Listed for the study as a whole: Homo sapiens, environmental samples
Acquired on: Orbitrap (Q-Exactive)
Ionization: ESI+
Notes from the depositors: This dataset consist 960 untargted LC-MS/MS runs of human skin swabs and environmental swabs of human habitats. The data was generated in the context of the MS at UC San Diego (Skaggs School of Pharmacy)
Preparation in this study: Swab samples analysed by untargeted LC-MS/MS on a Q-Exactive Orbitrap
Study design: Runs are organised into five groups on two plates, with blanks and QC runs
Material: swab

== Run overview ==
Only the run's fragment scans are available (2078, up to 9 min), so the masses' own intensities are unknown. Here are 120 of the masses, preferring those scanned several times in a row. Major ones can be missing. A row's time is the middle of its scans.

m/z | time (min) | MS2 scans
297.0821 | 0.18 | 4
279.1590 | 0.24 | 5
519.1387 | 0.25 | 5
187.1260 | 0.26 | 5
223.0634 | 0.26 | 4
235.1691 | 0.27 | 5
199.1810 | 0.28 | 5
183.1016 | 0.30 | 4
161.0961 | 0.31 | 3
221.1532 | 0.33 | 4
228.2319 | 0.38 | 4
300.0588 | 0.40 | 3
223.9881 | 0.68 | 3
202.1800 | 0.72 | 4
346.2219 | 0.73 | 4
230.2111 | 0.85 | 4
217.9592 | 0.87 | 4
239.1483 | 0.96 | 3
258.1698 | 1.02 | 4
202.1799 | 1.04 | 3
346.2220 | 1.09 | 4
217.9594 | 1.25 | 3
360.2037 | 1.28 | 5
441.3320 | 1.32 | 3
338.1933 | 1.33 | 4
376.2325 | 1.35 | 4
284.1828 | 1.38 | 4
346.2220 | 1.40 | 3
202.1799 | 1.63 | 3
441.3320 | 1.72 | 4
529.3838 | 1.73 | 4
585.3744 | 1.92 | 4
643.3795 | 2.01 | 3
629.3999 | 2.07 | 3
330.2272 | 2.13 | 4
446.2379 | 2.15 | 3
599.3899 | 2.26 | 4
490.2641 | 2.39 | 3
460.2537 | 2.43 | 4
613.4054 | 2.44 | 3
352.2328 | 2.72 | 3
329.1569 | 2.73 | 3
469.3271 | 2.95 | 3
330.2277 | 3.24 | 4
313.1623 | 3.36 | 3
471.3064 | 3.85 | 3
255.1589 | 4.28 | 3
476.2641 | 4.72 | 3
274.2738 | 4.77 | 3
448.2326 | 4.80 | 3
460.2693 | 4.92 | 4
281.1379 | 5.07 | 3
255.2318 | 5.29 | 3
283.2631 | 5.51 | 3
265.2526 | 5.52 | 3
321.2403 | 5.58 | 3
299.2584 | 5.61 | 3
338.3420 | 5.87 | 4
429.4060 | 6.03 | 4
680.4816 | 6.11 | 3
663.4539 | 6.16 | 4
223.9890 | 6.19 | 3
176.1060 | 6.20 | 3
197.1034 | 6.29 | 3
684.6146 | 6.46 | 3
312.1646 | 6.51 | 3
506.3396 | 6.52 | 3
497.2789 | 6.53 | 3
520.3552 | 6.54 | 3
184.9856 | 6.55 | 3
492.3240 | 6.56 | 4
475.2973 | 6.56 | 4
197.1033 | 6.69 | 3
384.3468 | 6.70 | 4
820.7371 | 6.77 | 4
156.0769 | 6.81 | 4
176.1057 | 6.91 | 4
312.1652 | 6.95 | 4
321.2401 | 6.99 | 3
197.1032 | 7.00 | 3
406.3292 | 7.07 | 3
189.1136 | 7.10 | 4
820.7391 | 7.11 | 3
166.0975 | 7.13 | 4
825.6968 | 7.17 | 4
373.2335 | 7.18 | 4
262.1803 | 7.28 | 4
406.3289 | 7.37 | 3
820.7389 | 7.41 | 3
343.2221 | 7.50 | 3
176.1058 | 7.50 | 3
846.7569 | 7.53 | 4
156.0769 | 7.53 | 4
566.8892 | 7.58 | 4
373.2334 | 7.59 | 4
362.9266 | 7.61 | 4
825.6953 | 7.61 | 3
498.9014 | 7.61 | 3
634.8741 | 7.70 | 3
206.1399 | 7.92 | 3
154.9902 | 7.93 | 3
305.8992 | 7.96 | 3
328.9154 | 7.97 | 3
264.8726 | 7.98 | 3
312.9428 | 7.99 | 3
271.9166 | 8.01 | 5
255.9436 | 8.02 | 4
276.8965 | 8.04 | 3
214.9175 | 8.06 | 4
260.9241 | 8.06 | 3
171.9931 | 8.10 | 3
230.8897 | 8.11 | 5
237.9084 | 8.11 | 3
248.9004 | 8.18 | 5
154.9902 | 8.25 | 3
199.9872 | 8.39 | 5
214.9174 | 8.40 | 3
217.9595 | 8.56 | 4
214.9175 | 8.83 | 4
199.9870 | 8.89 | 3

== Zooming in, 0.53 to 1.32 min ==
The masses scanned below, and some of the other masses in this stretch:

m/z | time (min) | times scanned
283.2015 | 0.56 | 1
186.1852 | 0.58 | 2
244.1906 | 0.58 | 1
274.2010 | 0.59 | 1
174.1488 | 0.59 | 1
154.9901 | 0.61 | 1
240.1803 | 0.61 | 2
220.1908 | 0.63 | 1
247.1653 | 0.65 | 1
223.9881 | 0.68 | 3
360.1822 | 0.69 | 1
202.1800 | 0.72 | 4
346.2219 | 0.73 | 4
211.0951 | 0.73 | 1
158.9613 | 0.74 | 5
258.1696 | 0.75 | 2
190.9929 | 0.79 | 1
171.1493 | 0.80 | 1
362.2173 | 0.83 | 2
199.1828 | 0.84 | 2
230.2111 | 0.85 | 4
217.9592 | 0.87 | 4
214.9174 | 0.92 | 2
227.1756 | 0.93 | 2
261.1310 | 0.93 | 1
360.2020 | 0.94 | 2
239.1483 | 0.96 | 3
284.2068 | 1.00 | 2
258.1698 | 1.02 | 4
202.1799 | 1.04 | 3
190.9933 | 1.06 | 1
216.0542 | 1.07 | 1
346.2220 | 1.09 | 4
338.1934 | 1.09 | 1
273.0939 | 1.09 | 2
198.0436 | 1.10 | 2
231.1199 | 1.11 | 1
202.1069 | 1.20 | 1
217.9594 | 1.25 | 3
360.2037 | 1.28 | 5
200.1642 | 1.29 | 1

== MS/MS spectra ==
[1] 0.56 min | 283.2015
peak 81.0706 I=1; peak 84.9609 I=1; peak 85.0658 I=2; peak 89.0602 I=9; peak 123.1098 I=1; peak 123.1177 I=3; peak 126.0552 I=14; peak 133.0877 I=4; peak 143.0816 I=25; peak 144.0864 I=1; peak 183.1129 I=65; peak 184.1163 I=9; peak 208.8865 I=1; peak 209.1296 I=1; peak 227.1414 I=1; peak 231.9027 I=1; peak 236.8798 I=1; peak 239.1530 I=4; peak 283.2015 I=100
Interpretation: Likely formula C15H26N2O3 ([M+H]+, ion C15H27N2O3+). (p = 0.95).
Possible structures for C15H26N2O3 [M+H]+ (probability): CC1(C)CC(O)CC(C)(C)N1CCN1C(=O)CCC1=O (in silico), p=14%; none of these, p=86%
Fragment ions: 283.2015 = C15H27N2O3+ precursor; 183.1129 = C9H15N2O2+; 143.0816 = C6H11N2O2+; 126.0552 = C6H8NO2+

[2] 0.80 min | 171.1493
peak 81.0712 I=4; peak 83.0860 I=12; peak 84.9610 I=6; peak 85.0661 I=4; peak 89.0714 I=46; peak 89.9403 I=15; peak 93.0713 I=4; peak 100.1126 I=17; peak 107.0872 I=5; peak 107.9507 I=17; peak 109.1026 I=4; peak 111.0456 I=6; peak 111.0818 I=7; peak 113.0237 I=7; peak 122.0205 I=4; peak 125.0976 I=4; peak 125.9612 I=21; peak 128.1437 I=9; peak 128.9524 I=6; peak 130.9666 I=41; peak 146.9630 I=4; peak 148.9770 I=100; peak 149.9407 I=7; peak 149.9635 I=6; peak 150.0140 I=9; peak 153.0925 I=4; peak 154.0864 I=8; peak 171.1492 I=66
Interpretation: Tentative composition C9H19N2O+. Much of the strong signal is not assigned to this ion.

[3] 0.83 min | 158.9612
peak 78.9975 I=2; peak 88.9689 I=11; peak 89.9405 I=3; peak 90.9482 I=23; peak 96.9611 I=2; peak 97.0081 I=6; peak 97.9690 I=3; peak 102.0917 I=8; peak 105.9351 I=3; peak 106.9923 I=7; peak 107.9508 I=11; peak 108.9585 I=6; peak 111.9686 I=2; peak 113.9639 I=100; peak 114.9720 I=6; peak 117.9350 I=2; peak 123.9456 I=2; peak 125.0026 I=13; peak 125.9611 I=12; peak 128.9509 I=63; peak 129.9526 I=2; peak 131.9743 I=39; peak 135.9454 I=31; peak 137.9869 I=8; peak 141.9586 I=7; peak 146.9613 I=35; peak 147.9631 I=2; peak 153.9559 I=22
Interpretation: Likely inorganic or metal-containing ion. (p = 0.80)

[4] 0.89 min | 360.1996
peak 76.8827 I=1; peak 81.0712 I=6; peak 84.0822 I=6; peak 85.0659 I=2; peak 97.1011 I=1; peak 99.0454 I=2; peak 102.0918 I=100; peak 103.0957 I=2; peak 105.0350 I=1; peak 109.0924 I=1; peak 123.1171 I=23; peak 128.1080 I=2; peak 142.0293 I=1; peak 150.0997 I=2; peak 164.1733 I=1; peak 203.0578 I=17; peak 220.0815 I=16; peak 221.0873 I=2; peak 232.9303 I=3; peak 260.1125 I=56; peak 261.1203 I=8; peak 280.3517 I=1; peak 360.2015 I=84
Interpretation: By mass alone: 102.0918 C5H12NO+.

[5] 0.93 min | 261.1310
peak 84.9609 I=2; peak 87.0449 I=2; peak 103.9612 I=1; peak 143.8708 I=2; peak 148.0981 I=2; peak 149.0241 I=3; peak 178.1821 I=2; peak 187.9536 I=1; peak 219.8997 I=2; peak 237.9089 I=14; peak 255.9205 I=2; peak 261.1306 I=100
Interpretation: Composition C10H22NaO6+; not identified further. This ion alone may not settle the call.

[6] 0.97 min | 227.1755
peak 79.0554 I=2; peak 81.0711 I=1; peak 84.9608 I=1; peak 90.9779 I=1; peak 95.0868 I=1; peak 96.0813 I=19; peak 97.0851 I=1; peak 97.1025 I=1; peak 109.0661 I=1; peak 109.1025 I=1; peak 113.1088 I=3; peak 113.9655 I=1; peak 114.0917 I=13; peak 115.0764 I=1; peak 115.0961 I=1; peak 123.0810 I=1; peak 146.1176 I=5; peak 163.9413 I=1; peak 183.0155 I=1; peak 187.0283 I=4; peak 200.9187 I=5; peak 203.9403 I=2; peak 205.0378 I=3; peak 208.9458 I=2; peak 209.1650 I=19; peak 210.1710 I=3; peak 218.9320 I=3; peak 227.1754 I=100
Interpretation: Tentative composition C12H23N2O2+. (p = 0.65).
Fragment ions: 227.1754 = C12H23N2O2+ precursor; 209.1650 = C12H21N2O+ (H2O lost); 146.1176 = C7H16NO2+ (C5H7N lost); 115.0764 = C6H11O2+; 114.0917 = C6H12NO+; 109.1025 = C8H13+; 96.0813 = C6H10N+; 79.0554 = C6H7+

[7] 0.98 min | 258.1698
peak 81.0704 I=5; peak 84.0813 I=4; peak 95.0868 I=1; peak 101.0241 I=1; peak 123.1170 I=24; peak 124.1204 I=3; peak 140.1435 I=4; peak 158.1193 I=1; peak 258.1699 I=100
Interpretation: Likely formula C13H20O4 ([M+NH4]+, ion C13H24NO4+). (p = 0.80).
Fragment ions: 258.1699 = C13H24NO4+ precursor; 95.0868 = C7H11+; 81.0704 = C6H9+

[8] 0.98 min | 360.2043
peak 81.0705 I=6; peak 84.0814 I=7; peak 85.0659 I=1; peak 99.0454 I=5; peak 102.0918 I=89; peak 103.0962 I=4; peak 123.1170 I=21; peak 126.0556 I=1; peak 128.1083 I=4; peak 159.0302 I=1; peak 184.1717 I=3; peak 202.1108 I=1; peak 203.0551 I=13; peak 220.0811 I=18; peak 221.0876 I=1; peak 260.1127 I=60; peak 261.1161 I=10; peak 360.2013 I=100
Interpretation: By mass alone: 102.0918 C5H12NO+, 84.0814 C5H10N+, 81.0705 C6H9+.

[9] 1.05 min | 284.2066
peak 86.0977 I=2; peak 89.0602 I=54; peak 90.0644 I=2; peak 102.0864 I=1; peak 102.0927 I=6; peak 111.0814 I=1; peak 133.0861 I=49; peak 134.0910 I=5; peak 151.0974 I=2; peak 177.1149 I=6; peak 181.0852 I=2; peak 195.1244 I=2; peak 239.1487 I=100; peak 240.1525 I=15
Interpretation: [M+NH4]+ of C12H26O6; best candidate, uncertain: 3,6,9,12,15-Pentaoxaheptadecan-1-ol, CCOCCOCCOCCOCCOCCO. (p = 0.55). Class: Organooxygen compounds.
Possible structures for C12H26O6 [M+NH4]+ (probability): 3,6,9,12,15-Pentaoxaheptadecan-1-ol, CCOCCOCCOCCOCCOCCO, p=55%; none of these, p=45%
Fragment ions: 239.1487 = C10H23O6+ (C2H7N lost); 133.0861 = C6H13O3+; 89.0602 = C4H9O2+

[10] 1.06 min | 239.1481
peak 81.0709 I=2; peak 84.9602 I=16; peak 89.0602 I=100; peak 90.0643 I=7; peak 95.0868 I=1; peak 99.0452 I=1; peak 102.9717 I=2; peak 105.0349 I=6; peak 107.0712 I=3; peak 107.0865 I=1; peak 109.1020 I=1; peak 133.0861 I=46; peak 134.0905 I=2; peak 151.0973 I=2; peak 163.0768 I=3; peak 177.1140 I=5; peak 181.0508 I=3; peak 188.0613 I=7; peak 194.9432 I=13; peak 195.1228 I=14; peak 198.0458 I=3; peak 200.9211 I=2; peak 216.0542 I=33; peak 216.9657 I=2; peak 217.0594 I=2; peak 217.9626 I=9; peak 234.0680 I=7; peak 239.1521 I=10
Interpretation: Tentative composition C10H23O6+. Possibly formed in the source. (p = 0.60).
Fragment ions: 239.1521 = C10H23O6+ precursor; 195.1228 = C8H19O5+ (C2H4O lost); 133.0861 = C6H13O3+; 89.0602 = C4H9O2+

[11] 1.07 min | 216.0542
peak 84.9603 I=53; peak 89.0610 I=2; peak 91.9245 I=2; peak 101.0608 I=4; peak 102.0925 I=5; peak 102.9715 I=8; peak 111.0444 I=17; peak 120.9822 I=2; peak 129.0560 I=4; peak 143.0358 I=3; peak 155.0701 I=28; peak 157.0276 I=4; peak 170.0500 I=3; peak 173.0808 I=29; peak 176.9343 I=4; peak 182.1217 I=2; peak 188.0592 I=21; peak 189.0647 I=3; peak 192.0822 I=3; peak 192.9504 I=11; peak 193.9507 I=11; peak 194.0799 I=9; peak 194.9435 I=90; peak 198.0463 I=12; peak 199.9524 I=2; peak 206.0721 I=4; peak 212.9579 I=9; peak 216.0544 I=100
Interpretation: Losses from the precursor: CO to 188.0592. By mass alone: 111.0444 C6H7O2+.

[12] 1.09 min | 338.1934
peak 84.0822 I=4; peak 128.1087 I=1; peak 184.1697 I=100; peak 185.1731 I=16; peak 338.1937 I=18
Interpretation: [M+Na]+ of C16H29NO5; a weak lead is COC(=O)CCC(=O)OCCN1C(C)(C)CC(O)CC1(C)C or something close to it. This ion alone may not settle the call. (p = 0.50).
Fragment ions: 338.1937 = C16H29NNaO5+ precursor; 184.1697 = C11H22NO+

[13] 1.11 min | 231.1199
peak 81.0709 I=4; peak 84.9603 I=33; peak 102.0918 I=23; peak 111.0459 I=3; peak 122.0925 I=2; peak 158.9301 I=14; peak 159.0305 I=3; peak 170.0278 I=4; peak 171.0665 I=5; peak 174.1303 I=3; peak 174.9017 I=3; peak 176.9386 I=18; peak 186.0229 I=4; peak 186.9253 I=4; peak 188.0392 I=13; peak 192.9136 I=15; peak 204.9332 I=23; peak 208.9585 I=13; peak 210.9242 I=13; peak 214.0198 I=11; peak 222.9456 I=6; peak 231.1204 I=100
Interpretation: Tentative composition C9H20NaO5+. This ion alone may not settle the call. Much of the strong signal is not assigned to this ion.

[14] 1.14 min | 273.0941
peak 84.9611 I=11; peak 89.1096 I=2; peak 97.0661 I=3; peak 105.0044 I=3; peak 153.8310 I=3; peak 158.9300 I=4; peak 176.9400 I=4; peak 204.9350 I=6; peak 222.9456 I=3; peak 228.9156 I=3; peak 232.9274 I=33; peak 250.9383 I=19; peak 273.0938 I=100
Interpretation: Likely inorganic or metal-containing ion. (p = 0.80)

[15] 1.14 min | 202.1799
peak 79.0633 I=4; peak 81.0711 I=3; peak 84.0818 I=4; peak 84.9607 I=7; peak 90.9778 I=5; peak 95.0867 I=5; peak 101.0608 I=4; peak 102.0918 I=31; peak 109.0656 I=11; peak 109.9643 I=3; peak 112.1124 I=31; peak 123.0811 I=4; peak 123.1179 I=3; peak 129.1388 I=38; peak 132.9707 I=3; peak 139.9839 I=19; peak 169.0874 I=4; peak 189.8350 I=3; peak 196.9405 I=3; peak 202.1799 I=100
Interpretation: Composition C11H24NO2+; not identified further. (p = 1.00).
Possible structures for C11H23NO2 [M+H]+ (probability): 4-Hydroxy-1-(2-hydroxyethyl)-2,2,6,6-tetramethylpiperidine, CC1(C)CC(O)CC(C)(C)N1CCO, p=31%; none of these, p=69%
Fragment ions: 202.1799 = C11H24NO2+ precursor; 112.1124 = C7H14N+ (C4H10O2 lost); 109.0656 = C7H9O+; 102.0918 = C5H12NO+; 101.0608 = C5H9O2+; 95.0867 = C7H11+; 84.0818 = C5H10N+; 81.0711 = C6H9+

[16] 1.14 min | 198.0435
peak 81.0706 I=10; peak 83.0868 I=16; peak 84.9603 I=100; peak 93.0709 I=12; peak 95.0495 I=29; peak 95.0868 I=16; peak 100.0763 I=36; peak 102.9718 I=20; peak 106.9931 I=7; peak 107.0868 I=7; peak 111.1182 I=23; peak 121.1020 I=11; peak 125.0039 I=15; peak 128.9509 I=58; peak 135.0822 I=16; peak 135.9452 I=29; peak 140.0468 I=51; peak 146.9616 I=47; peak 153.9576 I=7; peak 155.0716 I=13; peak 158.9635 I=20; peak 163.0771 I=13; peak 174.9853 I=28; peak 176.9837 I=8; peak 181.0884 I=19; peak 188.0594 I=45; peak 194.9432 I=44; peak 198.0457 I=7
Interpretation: By mass alone: 100.0763 C5H10NO+, 95.0495 C6H7O+, 81.0706 C6H9+.

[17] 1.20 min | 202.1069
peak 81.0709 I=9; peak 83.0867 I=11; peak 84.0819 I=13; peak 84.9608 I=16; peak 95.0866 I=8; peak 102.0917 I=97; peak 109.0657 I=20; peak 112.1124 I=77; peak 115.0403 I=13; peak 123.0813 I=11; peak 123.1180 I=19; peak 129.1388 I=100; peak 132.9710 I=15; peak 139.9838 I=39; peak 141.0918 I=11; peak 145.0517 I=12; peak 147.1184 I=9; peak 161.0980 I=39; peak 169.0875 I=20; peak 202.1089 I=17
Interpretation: Tentative composition C9H16NO4+. This scan alone may not settle the call.

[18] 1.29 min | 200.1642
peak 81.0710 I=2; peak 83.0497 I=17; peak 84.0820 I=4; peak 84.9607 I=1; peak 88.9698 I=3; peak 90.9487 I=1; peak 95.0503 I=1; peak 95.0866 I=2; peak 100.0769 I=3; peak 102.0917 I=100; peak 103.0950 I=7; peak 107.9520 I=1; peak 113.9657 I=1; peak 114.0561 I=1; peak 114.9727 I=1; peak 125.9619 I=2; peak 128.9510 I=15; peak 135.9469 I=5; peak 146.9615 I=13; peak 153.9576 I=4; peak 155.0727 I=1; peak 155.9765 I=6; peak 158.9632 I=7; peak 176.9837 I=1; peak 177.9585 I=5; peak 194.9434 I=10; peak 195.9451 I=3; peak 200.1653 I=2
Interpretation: Composition C11H22NO2+; not identified further. (p = 0.93).
Fragment ions: 200.1653 = C11H22NO2+ precursor; 83.0497 = C5H7O+

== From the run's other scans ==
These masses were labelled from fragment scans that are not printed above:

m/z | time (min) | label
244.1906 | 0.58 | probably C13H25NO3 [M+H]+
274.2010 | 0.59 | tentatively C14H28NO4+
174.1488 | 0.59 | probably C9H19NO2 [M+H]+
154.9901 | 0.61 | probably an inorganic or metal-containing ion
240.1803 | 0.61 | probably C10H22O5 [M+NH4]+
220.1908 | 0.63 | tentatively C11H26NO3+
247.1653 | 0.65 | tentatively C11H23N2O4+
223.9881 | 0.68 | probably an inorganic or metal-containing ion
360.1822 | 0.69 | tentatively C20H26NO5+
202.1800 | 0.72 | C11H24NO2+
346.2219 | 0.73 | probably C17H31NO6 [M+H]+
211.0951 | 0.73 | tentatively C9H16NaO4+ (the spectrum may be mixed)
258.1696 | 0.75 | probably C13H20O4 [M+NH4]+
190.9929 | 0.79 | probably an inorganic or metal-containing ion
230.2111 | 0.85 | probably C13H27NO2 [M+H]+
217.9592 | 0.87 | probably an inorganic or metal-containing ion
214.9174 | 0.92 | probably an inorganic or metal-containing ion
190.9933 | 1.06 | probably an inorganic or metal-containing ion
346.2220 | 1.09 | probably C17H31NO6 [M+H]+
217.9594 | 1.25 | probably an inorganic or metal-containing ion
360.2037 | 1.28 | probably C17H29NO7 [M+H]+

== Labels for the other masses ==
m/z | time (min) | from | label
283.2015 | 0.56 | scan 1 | probably C15H26N2O3 [M+H]+
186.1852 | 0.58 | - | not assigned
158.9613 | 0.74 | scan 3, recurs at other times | probably an inorganic or metal-containing ion (perhaps background, or a peak's tail)
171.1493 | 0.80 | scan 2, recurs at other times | tentatively C9H19N2O+ (the spectrum may be mixed) (perhaps background, or a peak's tail)
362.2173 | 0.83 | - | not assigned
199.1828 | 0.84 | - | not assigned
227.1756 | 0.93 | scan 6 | tentatively C12H23N2O2+
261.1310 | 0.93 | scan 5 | probably C10H22NaO6+
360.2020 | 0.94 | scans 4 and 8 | not assigned
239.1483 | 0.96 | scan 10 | tentatively C10H23O6+
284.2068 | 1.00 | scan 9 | tentatively 3,6,9,12,15-Pentaoxaheptadecan-1-ol, C12H26O6 [M+NH4]+, usually a lab contaminant
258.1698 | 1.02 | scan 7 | probably C13H20O4 [M+NH4]+
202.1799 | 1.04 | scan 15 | C11H24NO2+
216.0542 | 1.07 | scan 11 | not assigned
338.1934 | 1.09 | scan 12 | tentatively COC(=O)CCC(=O)OCCN1C(C)(C)CC(O)CC1(C)C or an isomer, C16H29NO5 [M+Na]+, usually a lab contaminant
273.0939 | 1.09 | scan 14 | probably an inorganic or metal-containing ion
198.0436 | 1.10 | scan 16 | not assigned
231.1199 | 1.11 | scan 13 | tentatively C9H20NaO5+ (the spectrum may be mixed)
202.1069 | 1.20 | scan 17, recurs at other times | tentatively C9H16NO4+ (perhaps background, or a peak's tail)
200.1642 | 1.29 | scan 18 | C11H22NO2+